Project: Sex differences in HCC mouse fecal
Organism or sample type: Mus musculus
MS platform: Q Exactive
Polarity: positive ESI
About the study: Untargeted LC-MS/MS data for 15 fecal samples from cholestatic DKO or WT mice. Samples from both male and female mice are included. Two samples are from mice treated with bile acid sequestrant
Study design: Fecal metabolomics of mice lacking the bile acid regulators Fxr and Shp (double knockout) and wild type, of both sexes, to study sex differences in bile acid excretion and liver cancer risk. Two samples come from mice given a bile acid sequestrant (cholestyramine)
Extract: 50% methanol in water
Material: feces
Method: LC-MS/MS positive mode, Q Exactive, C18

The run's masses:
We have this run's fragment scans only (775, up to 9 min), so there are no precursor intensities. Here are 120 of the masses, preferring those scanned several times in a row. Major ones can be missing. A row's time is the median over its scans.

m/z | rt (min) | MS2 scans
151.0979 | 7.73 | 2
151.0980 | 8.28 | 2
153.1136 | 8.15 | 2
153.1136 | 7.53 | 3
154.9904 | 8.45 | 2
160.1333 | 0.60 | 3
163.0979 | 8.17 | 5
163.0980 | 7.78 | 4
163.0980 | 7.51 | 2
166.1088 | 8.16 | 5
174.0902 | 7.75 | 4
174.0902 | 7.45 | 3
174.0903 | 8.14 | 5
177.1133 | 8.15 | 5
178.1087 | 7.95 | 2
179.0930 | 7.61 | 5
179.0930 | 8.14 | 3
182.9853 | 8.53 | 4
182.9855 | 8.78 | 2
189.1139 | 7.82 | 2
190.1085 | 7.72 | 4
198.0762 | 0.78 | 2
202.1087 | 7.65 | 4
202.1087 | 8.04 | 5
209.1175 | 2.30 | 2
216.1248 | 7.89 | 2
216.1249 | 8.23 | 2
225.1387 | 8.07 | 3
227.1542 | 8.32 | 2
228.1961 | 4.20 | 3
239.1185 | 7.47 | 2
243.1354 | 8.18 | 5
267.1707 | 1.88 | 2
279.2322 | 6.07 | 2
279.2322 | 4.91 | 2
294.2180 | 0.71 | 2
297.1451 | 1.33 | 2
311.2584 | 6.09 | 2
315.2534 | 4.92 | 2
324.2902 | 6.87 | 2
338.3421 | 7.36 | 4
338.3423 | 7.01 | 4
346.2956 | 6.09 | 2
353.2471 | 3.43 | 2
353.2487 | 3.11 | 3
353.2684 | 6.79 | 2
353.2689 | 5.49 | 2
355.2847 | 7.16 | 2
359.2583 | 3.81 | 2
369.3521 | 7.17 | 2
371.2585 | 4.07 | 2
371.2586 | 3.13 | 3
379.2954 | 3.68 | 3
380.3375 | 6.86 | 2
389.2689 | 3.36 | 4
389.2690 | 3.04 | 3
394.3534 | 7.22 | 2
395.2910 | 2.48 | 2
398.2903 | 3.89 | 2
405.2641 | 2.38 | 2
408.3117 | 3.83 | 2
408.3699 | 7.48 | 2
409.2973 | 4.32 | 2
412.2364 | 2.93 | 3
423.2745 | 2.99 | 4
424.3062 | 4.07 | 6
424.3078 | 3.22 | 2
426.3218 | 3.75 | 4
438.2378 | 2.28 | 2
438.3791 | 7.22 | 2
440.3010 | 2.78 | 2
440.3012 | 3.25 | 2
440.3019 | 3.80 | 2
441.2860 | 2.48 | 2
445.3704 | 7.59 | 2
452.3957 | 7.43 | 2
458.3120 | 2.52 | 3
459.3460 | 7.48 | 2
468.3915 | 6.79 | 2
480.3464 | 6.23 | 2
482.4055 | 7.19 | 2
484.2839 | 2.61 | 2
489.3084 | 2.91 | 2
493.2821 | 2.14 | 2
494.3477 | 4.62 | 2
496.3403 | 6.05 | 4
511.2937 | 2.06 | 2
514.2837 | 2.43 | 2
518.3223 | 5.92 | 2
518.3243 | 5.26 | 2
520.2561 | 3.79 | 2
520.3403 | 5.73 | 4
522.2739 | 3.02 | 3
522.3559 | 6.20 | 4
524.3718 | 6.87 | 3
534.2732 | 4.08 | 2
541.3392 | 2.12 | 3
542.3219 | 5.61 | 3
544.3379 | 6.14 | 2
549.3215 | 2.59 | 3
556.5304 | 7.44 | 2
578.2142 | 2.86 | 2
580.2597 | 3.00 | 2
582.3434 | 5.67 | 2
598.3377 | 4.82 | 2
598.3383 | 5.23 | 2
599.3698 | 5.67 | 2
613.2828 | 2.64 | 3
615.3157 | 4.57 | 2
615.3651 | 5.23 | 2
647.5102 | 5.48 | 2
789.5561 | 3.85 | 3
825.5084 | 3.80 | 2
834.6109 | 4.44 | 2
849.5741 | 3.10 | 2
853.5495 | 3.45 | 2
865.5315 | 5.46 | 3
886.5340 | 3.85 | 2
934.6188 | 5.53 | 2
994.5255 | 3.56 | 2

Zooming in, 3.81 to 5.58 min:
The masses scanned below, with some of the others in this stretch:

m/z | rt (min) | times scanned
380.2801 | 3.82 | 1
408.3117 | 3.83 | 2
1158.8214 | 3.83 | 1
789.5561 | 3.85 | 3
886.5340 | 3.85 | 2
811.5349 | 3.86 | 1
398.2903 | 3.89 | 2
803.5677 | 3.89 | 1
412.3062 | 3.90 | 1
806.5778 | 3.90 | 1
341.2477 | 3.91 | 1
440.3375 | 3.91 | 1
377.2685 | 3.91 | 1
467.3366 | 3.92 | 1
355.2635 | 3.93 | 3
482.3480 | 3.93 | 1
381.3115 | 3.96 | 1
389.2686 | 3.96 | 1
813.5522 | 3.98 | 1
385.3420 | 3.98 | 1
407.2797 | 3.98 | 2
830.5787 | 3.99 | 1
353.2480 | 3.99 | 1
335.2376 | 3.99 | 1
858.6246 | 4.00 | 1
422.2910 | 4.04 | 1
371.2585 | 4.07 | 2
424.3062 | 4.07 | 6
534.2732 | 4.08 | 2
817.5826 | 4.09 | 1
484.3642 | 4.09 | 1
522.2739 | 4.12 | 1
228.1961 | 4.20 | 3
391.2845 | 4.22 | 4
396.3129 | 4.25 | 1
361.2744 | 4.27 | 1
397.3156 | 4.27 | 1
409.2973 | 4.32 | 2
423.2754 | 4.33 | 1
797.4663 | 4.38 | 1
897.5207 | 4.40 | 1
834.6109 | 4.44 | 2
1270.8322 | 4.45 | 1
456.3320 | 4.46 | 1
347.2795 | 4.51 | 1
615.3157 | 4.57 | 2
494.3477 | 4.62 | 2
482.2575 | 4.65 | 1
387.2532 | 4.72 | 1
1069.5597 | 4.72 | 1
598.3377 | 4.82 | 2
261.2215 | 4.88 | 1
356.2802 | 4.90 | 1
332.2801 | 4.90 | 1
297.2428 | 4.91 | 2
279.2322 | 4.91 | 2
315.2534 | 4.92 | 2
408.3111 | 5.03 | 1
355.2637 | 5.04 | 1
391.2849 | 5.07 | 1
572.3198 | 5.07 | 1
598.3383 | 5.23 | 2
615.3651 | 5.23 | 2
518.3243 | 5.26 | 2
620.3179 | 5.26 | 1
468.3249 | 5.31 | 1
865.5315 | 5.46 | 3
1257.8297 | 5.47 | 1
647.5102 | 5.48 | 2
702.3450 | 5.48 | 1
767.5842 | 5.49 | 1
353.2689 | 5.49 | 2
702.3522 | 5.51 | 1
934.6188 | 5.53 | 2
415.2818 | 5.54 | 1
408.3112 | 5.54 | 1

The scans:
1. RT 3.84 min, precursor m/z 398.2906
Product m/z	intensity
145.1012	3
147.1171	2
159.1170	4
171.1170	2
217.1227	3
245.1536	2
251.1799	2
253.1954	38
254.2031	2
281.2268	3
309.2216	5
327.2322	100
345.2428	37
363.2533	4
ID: C22H40NO5+; most likely C22H36O5 as [M+NH4]+. No structure assigned. Class: Steroids and steroid derivatives.
Fragment ions:
  363.2533 = C22H35O4+ (H2O + NH3 lost)
  345.2428 = C22H33O3+ (2 H2O + NH3 lost)
  327.2322 = C22H31O2+
  309.2216 = C22H29O+
  253.1954 = C19H25+
Candidates for C22H36O5 [M+NH4]+, with the chance of each:
  Bisnorcholic acid, CC(C(=O)O)C1CCC2C3C(O)CC4CC(O)CCC4(C)C3CC(O)C12C, p=40%
  Dinoravicholic acid, CC(C(=O)O)C1C(O)CC2C3C(O)CC4CC(O)CCC4(C)C3CCC21C, p=8%
  Dinorhyocholic acid, CC(C(=O)O)C1CCC2C3C(O)C(O)C4CC(O)CCC4(C)C3CCC12C, p=5%
  something else, p=47%

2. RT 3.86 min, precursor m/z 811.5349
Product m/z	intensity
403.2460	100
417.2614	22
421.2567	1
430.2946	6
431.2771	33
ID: Tentative composition C46H76NaO10+.
Fragment ions:
  431.2771 = C24H40NaO5+
  417.2614 = C23H38NaO5+
  403.2460 = C22H36NaO5+

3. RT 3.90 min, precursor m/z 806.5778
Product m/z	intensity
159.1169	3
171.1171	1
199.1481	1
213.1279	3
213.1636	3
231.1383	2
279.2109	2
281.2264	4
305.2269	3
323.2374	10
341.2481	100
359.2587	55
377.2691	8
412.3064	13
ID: Likely Norcholic acid, CC(CC(=O)O)C1CCC2C3C(O)CC4CC(O)CCC4(C)C3CC(O)C12C or a close isomer (C23H38O5, [2M+NH4]+). Class: Steroids and steroid derivatives. Another ion of the same compound would help confirm this.
Fragment ions:
  412.3064 = C23H42NO5+
  377.2691 = C23H37O4+
  359.2587 = C23H35O3+
  341.2481 = C23H33O2+
  323.2374 = C23H31O+

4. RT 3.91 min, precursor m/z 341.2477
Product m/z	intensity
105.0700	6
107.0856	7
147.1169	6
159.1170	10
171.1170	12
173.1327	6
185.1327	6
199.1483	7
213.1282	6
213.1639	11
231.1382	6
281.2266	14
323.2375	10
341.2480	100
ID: Ion formula C23H33O2+; adduct and structure open. Class: Steroids and steroid derivatives.
Fragment ions:
  341.2480 = precursor
  323.2375 = C23H31O+ (H2O lost)
  281.2266 = C21H29+ (C2H4O2 lost)
  231.1382 = C15H19O2+
  213.1639 = C16H21+
  213.1282 = C15H17O+
  199.1483 = C15H19+
  185.1327 = C14H17+
  173.1327 = C13H17+
  171.1170 = C13H15+
  159.1170 = C12H15+
  147.1169 = C11H15+
  107.0856 = C8H11+
  105.0700 = C8H9+

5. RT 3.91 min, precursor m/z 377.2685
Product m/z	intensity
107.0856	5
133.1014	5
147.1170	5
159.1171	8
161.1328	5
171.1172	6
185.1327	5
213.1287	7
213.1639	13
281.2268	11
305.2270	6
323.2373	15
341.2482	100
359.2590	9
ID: Comes out with scan 3, and the two masses fit one molecule, C23H38O5, as [2M+NH4]+ there and [M+H-H2O]+ here. Without that clue: [M+H-H2O]+ of C23H38O5; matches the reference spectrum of CC(CC(=O)O)C1CCC2C3C(O)CC4CC(O)CCC4(C)C3CC(O)C12C.
Fragment ions:
  359.2590 = C23H35O3+ (H2O lost)
  341.2482 = C23H33O2+ (2 H2O lost)
  323.2373 = C23H31O+ (3 H2O lost)
  305.2270 = C23H29+
  281.2268 = C21H29+
  213.1639 = C16H21+
  185.1327 = C14H17+
  171.1172 = C13H15+
  161.1328 = C12H17+
  159.1171 = C12H15+
  147.1170 = C11H15+
  133.1014 = C10H13+
  107.0856 = C8H11+

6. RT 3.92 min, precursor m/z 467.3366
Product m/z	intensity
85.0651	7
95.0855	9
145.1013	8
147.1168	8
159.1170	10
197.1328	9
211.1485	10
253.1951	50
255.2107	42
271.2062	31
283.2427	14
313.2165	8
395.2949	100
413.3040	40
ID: C27H47O6+; most likely C27H46O6 as [M+H]+. No structure assigned. Class: Steroids and steroid derivatives.
Fragment ions:
  413.3040 = C27H41O3+ (3 H2O lost)
  395.2949 = C27H39O2+
  255.2107 = C19H27+
  253.1951 = C19H25+
  211.1485 = C16H19+
  197.1328 = C15H17+
  159.1170 = C12H15+
  147.1168 = C11H15+
  145.1013 = C11H13+
  95.0855 = C7H11+
  85.0651 = C5H9O+
Candidates for C27H46O6 [M+H]+, with the chance of each:
  CC(CCC(O)C(C)C1C(O)CC2C3C(O)CC4CC(O)CCC4(C)C3CCC21C)C(=O)O, p=23%
  CC(CCC(O)C(C)C1CCC2C3C(O)CC4CC(O)CCC4(C)C3CC(O)C12C)C(=O)O, p=13%
  CC(CCC(O)C(C)C1CC(O)C2C3C(O)CC4CC(O)CCC4(C)C3CCC12C)C(=O)O, p=5%
  something else, p=59%

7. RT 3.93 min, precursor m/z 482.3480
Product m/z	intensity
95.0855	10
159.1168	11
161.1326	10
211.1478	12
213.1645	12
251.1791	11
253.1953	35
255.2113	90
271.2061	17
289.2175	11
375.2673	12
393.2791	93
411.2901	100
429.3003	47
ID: C27H48NO6+; most likely C27H44O6 as [M+NH4]+. No structure assigned. Class: Steroids and steroid derivatives.
Fragment ions:
  429.3003 = C27H41O4+ (2 H2O + NH3 lost)
  411.2901 = C27H39O3+
  393.2791 = C27H37O2+
  289.2175 = C19H29O2+
  255.2113 = C19H27+
  253.1953 = C19H25+
  251.1791 = C19H23+
  213.1645 = C16H21+
  211.1478 = C16H19+
  161.1326 = C12H17+
  159.1168 = C12H15+
  95.0855 = C7H11+

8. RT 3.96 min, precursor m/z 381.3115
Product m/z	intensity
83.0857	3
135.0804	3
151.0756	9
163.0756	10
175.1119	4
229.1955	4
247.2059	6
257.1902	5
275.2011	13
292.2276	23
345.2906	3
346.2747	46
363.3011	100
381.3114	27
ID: Ion formula C22H41N2O3+; adduct and structure open.
Fragment ions:
  381.3114 = precursor
  363.3011 = C22H39N2O2+ (H2O lost)
  346.2747 = C22H36NO2+ (H2O + NH3 lost)
  292.2276 = C18H30NO2+ (C4H11NO lost)
  247.2059 = C17H27O+
  163.0756 = C10H11O2+
  151.0756 = C9H11O2+

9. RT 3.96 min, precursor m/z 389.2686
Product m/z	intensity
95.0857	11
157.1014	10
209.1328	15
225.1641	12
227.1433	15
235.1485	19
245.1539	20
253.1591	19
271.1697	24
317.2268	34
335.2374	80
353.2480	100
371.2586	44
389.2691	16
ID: Ion formula C24H37O4+; adduct and structure open. Class: Steroids and steroid derivatives. May be an in-source fragment.
Fragment ions:
  389.2691 = precursor
  371.2586 = C24H35O3+ (H2O lost)
  353.2480 = C24H33O2+ (2 H2O lost)
  335.2374 = C24H31O+ (3 H2O lost)
  317.2268 = C24H29+
  271.1697 = C18H23O2+
  245.1539 = C16H21O2+
  227.1433 = C16H19O+
  225.1641 = C17H21+
  209.1328 = C16H17+
  157.1014 = C12H13+
  95.0857 = C7H11+

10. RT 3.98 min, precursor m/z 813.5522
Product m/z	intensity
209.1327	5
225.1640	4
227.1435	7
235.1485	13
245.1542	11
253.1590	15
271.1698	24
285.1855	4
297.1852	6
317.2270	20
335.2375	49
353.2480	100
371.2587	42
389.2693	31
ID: Ion formula C48H77O10+; adduct and structure open. Class: Steroids and steroid derivatives.
Fragment ions:
  389.2693 = C24H37O4+
  371.2587 = C24H35O3+
  353.2480 = C24H33O2+
  335.2375 = C24H31O+
  317.2270 = C24H29+
  297.1852 = C20H25O2+
  285.1855 = C19H25O2+
  271.1698 = C18H23O2+
  253.1590 = C18H21O+
  245.1542 = C16H21O2+
  235.1485 = C18H19+
  227.1435 = C16H19O+
  225.1640 = C17H21+
  209.1327 = C16H17+

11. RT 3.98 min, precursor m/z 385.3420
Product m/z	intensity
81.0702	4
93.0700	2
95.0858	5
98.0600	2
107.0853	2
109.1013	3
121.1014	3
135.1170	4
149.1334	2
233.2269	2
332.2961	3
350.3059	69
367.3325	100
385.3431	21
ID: C22H45N2O3+; most likely C22H44N2O3 as [M+H]+. No structure assigned.
Fragment ions:
  385.3431 = precursor
  367.3325 = C22H43N2O2+ (H2O lost)
  350.3059 = C22H40NO2+ (H2O + NH3 lost)
  135.1170 = C10H15+
  95.0858 = C7H11+

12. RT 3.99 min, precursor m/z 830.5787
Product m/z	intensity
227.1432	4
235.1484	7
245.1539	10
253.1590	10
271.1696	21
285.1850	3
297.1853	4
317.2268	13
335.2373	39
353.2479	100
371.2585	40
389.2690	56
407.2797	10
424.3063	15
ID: [2M+NH4]+ of C24H38O5; best candidate, uncertain: 7-Ketodeoxycholic acid, CC(CCC(=O)O)C1CCC2C3C(=O)CC4CC(O)CCC4(C)C3CC(O)C12C. Class: Steroids and steroid derivatives. Another ion of the same compound would help confirm this.
Fragment ions:
  424.3063 = C24H42NO5+
  407.2797 = C24H39O5+
  389.2690 = C24H37O4+
  371.2585 = C24H35O3+
  353.2479 = C24H33O2+
  335.2373 = C24H31O+
  317.2268 = C24H29+
  297.1853 = C20H25O2+
  271.1696 = C18H23O2+
  253.1590 = C18H21O+
  245.1539 = C16H21O2+
  235.1484 = C18H19+

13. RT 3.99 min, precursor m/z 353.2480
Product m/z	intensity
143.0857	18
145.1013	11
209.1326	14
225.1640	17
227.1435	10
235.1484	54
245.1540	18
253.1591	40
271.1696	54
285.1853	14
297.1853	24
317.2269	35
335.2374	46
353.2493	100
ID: Ion formula C24H33O2+; adduct and structure open. Class: Steroids and steroid derivatives. May be an in-source fragment.
Fragment ions:
  353.2493 = precursor
  335.2374 = C24H31O+ (H2O lost)
  317.2269 = C24H29+ (2 H2O lost)
  297.1853 = C20H25O2+ (C4H8 lost)
  285.1853 = C19H25O2+ (C5H8 lost)
  271.1696 = C18H23O2+ (C6H10 lost)
  253.1591 = C18H21O+
  245.1540 = C16H21O2+
  235.1484 = C18H19+
  227.1435 = C16H19O+
  225.1640 = C17H21+
  209.1326 = C16H17+
  145.1013 = C11H13+
  143.0857 = C11H11+

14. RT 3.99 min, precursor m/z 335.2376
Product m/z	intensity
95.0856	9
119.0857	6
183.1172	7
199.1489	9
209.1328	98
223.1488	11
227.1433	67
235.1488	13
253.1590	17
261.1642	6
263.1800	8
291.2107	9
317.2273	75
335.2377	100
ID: Tentative composition C24H31O+. May be an in-source fragment.
Fragment ions:
  335.2377 = precursor
  317.2273 = C24H29+ (H2O lost)
  291.2107 = C22H27+ (C2H4O lost)
  263.1800 = C20H23+ (C4H8O lost)
  261.1642 = C20H21+ (C4H10O lost)
  253.1590 = C18H21O+ (C6H10 lost)
  235.1488 = C18H19+
  227.1433 = C16H19O+
  223.1488 = C17H19+
  209.1328 = C16H17+
  199.1489 = C15H19+
  183.1172 = C14H15+
  119.0857 = C9H11+
  95.0856 = C7H11+

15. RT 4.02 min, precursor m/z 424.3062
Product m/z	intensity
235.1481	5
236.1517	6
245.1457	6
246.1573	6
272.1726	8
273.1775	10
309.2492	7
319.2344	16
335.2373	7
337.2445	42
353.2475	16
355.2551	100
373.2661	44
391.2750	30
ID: Tentative composition C24H42NO5+. Some main peaks are unassigned, so the spectrum may be mixed.

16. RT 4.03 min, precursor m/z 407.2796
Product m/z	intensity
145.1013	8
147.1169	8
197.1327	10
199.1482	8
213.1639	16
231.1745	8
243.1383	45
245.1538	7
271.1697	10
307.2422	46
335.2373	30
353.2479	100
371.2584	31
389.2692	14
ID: Level 2: 3-alpha-7-beta-12-keto | C24H38O5 | [M+H]+ | CC(CCC(=O)O)C1CCC2C3C(O)CC4CC(O)CCC4(C)C3CC(=O)C12C.
Fragment ions:
  389.2692 = C24H37O4+ (H2O lost)
  371.2584 = C24H35O3+ (2 H2O lost)
  353.2479 = C24H33O2+ (3 H2O lost)
  335.2373 = C24H31O+
  307.2422 = C23H31+
  245.1538 = C16H21O2+
  231.1745 = C16H23O+
  213.1639 = C16H21+
  199.1482 = C15H19+
  197.1327 = C15H17+
  147.1169 = C11H15+
  145.1013 = C11H13+

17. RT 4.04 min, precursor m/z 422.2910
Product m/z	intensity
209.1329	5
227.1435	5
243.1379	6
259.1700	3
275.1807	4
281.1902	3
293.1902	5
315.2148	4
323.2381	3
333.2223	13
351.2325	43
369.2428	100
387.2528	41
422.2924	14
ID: Ion formula C24H40NO5+; adduct and structure open.
Fragment ions:
  422.2924 = precursor
  387.2528 = C24H35O4+ (H2O + NH3 lost)
  369.2428 = C24H33O3+ (2 H2O + NH3 lost)
  351.2325 = C24H31O2+
  333.2223 = C24H29O+
  293.1902 = C21H25O+
  227.1435 = C16H19O+
  209.1329 = C16H17+

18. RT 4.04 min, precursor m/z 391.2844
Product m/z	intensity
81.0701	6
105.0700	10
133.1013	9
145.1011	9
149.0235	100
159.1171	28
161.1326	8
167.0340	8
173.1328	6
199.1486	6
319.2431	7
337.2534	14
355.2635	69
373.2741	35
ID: Ion formula C24H39O4+; adduct and structure open. Class: Steroids and steroid derivatives.
Fragment ions:
  373.2741 = C24H37O3+ (H2O lost)
  355.2635 = C24H35O2+ (2 H2O lost)
  337.2534 = C24H33O+ (3 H2O lost)
  319.2431 = C24H31+
  199.1486 = C15H19+
  173.1328 = C13H17+
  167.0340 = C8H7O4+
  161.1326 = C12H17+
  159.1171 = C12H15+
  149.0235 = C8H5O3+
  145.1011 = C11H13+
  133.1013 = C10H13+
  105.0700 = C8H9+
  81.0701 = C6H9+

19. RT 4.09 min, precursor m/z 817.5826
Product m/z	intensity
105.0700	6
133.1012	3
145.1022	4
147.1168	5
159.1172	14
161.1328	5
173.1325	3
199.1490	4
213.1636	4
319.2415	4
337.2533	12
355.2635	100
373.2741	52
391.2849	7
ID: Ion formula C48H81O10+; adduct and structure open.
Fragment ions:
  391.2849 = C24H39O4+
  373.2741 = C24H37O3+
  355.2635 = C24H35O2+
  337.2533 = C24H33O+
  161.1328 = C12H17+
  159.1172 = C12H15+
  147.1168 = C11H15+
  105.0700 = C8H9+

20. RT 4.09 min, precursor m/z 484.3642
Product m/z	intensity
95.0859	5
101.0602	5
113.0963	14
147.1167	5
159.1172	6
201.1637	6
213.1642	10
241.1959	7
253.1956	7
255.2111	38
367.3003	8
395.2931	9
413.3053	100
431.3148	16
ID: C27H50NO6+; most likely C27H46O6 as [M+NH4]+. No structure assigned. Class: Steroids and steroid derivatives.
Fragment ions:
  431.3148 = C27H43O4+ (2 H2O + NH3 lost)
  413.3053 = C27H41O3+
  367.3003 = C26H39O+
  255.2111 = C19H27+
  253.1956 = C19H25+
  241.1959 = C18H25+
  213.1642 = C16H21+
  201.1637 = C15H21+
  159.1172 = C12H15+
  147.1167 = C11H15+
  113.0963 = C7H13O+
  101.0602 = C5H9O2+
  95.0859 = C7H11+
Candidates for C27H46O6 [M+NH4]+, with the chance of each:
  CC(CCC(O)C(C)C(=O)O)C1CCC2C3C(O)CC4CC(O)CCC4(C)C3CC(O)C12C, p=9%
  CC(CCCC(CO)C(=O)O)C1CCC2C3C(O)CC4CC(O)CCC4(C)C3CC(O)C12C, p=8%
  CC(CCCC(C)C1CCC2C3C(O)CC4CC(O)CC(O)C4(C)C3CC(O)C12C)C(=O)O, p=3%
  something else, p=80%

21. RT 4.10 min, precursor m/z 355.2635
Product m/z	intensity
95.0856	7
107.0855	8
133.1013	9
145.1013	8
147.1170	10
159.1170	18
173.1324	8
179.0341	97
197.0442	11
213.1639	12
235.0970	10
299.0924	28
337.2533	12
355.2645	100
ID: Ion formula C24H35O2+; adduct and structure open.

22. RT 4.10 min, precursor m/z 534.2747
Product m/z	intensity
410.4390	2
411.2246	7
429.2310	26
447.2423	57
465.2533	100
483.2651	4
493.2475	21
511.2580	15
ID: Tentative formulas, best first: C25H46NO7P2+, score 0.33. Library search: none.

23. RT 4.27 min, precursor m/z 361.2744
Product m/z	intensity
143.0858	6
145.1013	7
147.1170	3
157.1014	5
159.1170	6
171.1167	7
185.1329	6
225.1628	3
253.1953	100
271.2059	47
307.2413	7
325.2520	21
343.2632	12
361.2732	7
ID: Ion formula C23H37O3+; adduct and structure open. Some main peaks are unassigned, so the spectrum may be mixed.

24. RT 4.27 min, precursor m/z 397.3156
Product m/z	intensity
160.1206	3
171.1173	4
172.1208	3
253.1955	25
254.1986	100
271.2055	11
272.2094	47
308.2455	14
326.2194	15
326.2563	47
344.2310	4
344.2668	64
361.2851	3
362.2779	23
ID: Tentative composition C23H42NO4+. What was isolated is the M+1 isotope of that ion.

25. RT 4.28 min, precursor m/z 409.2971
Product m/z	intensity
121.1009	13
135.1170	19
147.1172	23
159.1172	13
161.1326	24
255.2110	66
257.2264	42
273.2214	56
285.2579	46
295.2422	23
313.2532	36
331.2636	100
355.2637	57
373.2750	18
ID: Ion formula C24H41O5+; adduct and structure open. Class: Steroids and steroid derivatives.
Fragment ions:
  373.2750 = C24H37O3+ (2 H2O lost)
  355.2637 = C24H35O2+ (3 H2O lost)
  331.2636 = C22H35O2+ (C2H6O3 lost)
  313.2532 = C22H33O+
  295.2422 = C22H31+
  285.2579 = C21H33+
  273.2214 = C19H29O+
  257.2264 = C19H29+
  161.1326 = C12H17+
  159.1172 = C12H15+
  147.1172 = C11H15+
  135.1170 = C10H15+
  121.1009 = C9H13+

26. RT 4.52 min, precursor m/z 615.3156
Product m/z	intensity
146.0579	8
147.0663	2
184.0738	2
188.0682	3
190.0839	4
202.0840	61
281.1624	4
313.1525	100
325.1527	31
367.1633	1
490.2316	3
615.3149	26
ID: Likely Urobilinogen, CCC1=C(C)C(Cc2[nH]c(Cc3[nH]c(CC4NC(=O)C(C)=C4CC)c(C)c3CCC(=O)O)c(CCC(=O)O)c2C)NC1=O (C33H44N4O6, [M+Na]+).
Fragment ions:
  615.3149 = precursor
  325.1527 = C17H22N2NaO3+
  313.1525 = C16H22N2NaO3+
  202.0840 = C10H13NNaO2+
  146.0579 = C7H9NNaO+
Candidates for C33H44N4O6 [M+Na]+, with the chance of each:
  Urobilinogen, CCC1=C(C)C(Cc2[nH]c(Cc3[nH]c(CC4NC(=O)C(C)=C4CC)c(C)c3CCC(=O)O)c(CCC(=O)O)c2C)NC1=O, p=74%
  CCC1=C(C)C(Cc2[nH]c(Cc3[nH]c(CC4NC(=O)C(CC)=C4C)c(C)c3CCC(=O)O)c(CCC(=O)O)c2C)NC1=O, p=8%
  something else, p=18%

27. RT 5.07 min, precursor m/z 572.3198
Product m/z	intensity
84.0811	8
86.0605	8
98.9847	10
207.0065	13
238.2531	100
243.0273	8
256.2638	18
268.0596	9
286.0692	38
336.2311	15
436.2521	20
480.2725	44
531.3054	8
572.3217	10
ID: By mass alone: 86.0605 C4H8NO+, 84.0811 C5H10N+. No confident formula. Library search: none.

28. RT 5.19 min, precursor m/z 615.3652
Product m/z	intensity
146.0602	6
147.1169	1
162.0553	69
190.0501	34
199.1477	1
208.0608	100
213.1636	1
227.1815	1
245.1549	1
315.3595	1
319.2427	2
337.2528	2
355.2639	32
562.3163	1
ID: Tentative composition C34H51N2O8+.
Fragment ions:
  355.2639 = C24H35O2+
  208.0608 = C10H10NO4+
  190.0501 = C10H8NO3+
  162.0553 = C9H8NO2+
  146.0602 = C9H8NO+

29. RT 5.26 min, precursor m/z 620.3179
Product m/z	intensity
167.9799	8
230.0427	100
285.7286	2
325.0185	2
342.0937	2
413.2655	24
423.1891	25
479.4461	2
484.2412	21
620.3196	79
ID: Tentative formulas, best first: C31H46N3O10+, score 0.09. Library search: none.

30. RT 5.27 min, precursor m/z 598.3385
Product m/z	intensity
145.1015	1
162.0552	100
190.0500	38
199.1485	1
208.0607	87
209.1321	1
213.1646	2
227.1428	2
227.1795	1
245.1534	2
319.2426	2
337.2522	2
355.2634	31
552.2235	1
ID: Tentative formulas, best first: C34H48NO8+, score 0.84. Under C34H48NO8+: peaks explained: 355.2634 C24H35O2+, 208.0607 C10H10NO4+, 190.0500 C10H8NO3+, 162.0552 C9H8NO2+. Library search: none. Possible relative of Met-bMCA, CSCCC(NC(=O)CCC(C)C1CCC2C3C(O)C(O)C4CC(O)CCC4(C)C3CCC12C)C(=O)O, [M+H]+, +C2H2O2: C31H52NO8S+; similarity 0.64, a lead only.

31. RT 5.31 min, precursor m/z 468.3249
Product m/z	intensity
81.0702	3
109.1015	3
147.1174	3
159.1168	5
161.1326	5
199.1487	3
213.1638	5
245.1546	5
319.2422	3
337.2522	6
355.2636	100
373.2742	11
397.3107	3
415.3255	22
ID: Tentative formulas, best first: C26H47NO4P+, score 0.09. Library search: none.

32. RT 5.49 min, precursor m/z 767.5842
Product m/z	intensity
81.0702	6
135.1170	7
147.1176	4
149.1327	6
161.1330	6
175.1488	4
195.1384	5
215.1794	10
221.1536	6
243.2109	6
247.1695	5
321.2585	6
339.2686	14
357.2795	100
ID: [M+H]+ of C48H78O7; a weak lead is CC(CCC(=O)OC1CCC2(C)C(CCC3C2CC(O)C2(C)C(C(C)CCC(=O)O)CCC32)C1)C1CCC2C3CCC4CC(O)CCC4(C)C3CC(O)C12C or something close to it. Class: Steroids and steroid derivatives.
Fragment ions:
  357.2795 = C24H37O2+
  339.2686 = C24H35O+
  321.2585 = C24H33+
  247.1695 = C16H23O2+
  243.2109 = C18H27+
  221.1536 = C14H21O2+
  215.1794 = C16H23+
  195.1384 = C12H19O2+
  175.1488 = C13H19+
  161.1330 = C12H17+
  149.1327 = C11H17+
  147.1176 = C11H15+
  135.1170 = C10H15+
  81.0702 = C6H9+

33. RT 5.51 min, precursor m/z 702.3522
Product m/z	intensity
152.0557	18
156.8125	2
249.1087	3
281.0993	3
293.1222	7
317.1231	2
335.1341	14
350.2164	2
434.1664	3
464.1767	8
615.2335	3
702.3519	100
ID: C33H53N5NaO8S+; most likely C33H53N5O8S as [M+Na]+. No structure assigned.
Fragment ions:
  702.3519 = precursor
  249.1087 = C9H17N2O6+
  152.0557 = C4H10NO5+

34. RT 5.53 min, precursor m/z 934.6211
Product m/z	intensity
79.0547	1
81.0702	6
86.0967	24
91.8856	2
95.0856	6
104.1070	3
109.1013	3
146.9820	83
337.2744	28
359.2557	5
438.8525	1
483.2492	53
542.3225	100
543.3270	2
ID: By mass alone: 95.0856 C7H11+, 86.0967 C5H12N+, 81.0702 C6H9+. No confident formula. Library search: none.

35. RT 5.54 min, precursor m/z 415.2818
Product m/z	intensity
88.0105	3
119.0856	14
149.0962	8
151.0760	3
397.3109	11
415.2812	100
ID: Tentative composition C24H40NaO4+.
Fragment ions:
  415.2812 = precursor
  151.0760 = C9H11O2+
  149.0962 = C10H13O+
  119.0856 = C9H11+

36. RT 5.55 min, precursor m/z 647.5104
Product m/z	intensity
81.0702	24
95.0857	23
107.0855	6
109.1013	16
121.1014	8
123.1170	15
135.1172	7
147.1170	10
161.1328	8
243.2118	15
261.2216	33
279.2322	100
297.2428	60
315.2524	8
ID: Tentative formulas, best first: C36H71O9+, score 0.82; C37H67N4O5+, score 0.14. Top candidate: [M+H]+ of C36H70O9. Under C36H71O9+: peaks explained: 315.2524 C18H35O4+, 297.2428 C18H33O3+, 279.2322 C18H31O2+, 261.2216 C18H29O+, 243.2118 C18H27+, 161.1328 C12H17+, 147.1170 C11H15+, 135.1172 C10H15+, 123.1170 C9H15+, 121.1014 C9H13+, 109.1013 C8H13+, 107.0855 C8H11+, 95.0857 C7H11+, 81.0702 C6H9+. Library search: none.

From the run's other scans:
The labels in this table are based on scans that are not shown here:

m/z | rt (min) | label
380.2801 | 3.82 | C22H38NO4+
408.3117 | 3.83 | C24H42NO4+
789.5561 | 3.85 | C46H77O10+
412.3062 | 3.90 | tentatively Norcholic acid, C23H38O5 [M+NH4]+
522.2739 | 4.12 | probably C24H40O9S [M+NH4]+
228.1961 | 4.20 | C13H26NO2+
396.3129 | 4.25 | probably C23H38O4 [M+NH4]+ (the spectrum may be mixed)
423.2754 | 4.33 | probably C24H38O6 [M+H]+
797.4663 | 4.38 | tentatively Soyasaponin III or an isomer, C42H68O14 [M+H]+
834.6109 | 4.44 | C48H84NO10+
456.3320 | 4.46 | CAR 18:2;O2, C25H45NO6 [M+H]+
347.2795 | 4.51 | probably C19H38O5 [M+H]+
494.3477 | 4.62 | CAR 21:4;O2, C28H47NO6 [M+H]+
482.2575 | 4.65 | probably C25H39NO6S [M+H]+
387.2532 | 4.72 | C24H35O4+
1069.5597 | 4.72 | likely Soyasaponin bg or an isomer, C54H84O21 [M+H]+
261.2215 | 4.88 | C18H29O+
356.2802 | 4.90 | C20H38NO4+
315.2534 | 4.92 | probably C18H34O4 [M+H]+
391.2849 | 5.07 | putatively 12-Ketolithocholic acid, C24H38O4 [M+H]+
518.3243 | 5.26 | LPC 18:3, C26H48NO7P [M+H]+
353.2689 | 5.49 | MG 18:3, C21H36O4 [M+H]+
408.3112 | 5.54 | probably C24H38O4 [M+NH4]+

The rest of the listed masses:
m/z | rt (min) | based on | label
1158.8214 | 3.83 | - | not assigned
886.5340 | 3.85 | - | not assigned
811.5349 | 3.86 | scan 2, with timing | probably [2M+Na]+ of the molecule that gives 377.2685 (C23H38O5)
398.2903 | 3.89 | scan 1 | probably C22H36O5 [M+NH4]+
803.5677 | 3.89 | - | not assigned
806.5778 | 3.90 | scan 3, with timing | likely Norcholic acid or an isomer, C23H38O5 [2M+NH4]+, though it may just be [2M+NH4]+ of the molecule that gives 377.2685 (C23H38O5)
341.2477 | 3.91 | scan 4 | C23H33O2+
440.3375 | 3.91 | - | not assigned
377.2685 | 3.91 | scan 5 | putatively CC(CC(=O)O)C1CCC2C3C(O)CC4CC(O)CCC4(C)C3CC(O)C12C, C23H38O5 [M+H-H2O]+
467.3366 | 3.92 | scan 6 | probably C27H46O6 [M+H]+
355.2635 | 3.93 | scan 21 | probably C24H35O2+
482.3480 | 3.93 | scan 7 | probably C27H44O6 [M+NH4]+
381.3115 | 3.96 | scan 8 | C22H41N2O3+
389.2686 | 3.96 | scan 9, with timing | probably [M+H-H2O]+ of the molecule that gives 830.5787 (tentatively 7-Ketodeoxycholic acid)
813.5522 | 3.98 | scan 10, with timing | probably [2M+H]+ of the molecule that gives 830.5787 (tentatively 7-Ketodeoxycholic acid)
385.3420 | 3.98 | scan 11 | probably C22H44N2O3 [M+H]+
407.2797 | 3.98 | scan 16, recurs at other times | putatively 3-alpha-7-beta-12-keto, C24H38O5 [M+H]+ (perhaps background, or a peak's tail)
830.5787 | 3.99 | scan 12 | tentatively 7-Ketodeoxycholic acid, C24H38O5 [2M+NH4]+
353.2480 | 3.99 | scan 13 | C24H33O2+
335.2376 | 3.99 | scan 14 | tentatively C24H31O+
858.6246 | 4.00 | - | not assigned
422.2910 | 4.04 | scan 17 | C24H40NO5+
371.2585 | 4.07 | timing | probably [M+H-2H2O]+ of the molecule that gives 830.5787 (tentatively 7-Ketodeoxycholic acid)
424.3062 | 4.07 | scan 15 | tentatively C24H42NO5+ (the spectrum may be mixed)
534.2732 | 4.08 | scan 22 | not assigned
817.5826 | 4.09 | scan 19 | C48H81O10+
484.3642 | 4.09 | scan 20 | probably C27H46O6 [M+NH4]+
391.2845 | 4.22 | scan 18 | C24H39O4+
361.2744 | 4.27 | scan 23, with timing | probably [M+H-H2O]+ of the molecule that gives 396.3129 (C23H38O4)
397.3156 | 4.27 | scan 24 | perhaps an isotope peak of C23H42NO4+
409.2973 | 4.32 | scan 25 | C24H41O5+
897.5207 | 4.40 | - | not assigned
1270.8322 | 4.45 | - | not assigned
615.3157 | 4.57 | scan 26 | likely Urobilinogen, C33H44N4O6 [M+Na]+
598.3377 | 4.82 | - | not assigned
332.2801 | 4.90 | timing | probably [M+NH4]+ of the molecule that gives 315.2534 (C18H34O4)
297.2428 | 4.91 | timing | probably [M+H-H2O]+ of the molecule that gives 315.2534 (C18H34O4)
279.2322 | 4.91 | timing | probably [M+H-2H2O]+ of the molecule that gives 315.2534 (C18H34O4)
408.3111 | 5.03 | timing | probably [M+NH4]+ of the molecule that gives 391.2849 (putatively 12-Ketolithocholic acid)
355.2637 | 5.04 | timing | probably [M+H-2H2O]+ of the molecule that gives 391.2849 (putatively 12-Ketolithocholic acid)
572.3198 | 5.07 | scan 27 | not assigned
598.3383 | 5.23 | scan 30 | not assigned
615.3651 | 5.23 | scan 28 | tentatively C34H51N2O8+
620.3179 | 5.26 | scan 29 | not assigned
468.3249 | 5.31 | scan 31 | not assigned
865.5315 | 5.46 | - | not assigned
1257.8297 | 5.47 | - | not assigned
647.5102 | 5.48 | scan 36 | not assigned
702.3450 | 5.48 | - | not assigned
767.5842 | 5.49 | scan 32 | tentatively CC(CCC(=O)OC1CCC2(C)C(CCC3C2CC(O)C2(C)C(C(C)CCC(=O)O)CCC32)C1)C1CCC2C3CCC4CC(O)CCC4(C)C3CC(O)C12C or an isomer, C48H78O7 [M+H]+
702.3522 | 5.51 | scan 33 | probably C33H53N5O8S [M+Na]+
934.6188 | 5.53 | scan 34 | not assigned
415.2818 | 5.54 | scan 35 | tentatively C24H40NaO4+

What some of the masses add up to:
- At 3.91 min, 2 masses probably come from one molecule, putatively CC(CC(=O)O)C1CCC2C3C(O)CC4CC(O)CCC4(C)C3CC(O)C12C (C23H38O5): 377.2685 [M+H-H2O]+ and 811.5349 [2M+Na]+.
- At 3.99 min, 4 masses probably come from one molecule, tentatively 7-Ketodeoxycholic acid (C24H38O5): 830.5787 [2M+NH4]+, 389.2686 [M+H-H2O]+, 371.2585 [M+H-2H2O]+ and 813.5522 [2M+H]+.
- At 4.25 min, 2 masses probably come from one molecule, C23H38O4: 396.3129 [M+NH4]+ and 361.2744 [M+H-H2O]+.
- At 4.92 min, 4 masses probably come from one molecule, C18H34O4: 315.2534 [M+H]+, 332.2801 [M+NH4]+, 297.2428 [M+H-H2O]+ and 279.2322 [M+H-2H2O]+.
- At 5.07 min, 3 masses probably come from one molecule, putatively 12-Ketolithocholic acid (C24H38O4): 391.2849 [M+H]+, 408.3111 [M+NH4]+ and 355.2637 [M+H-2H2O]+.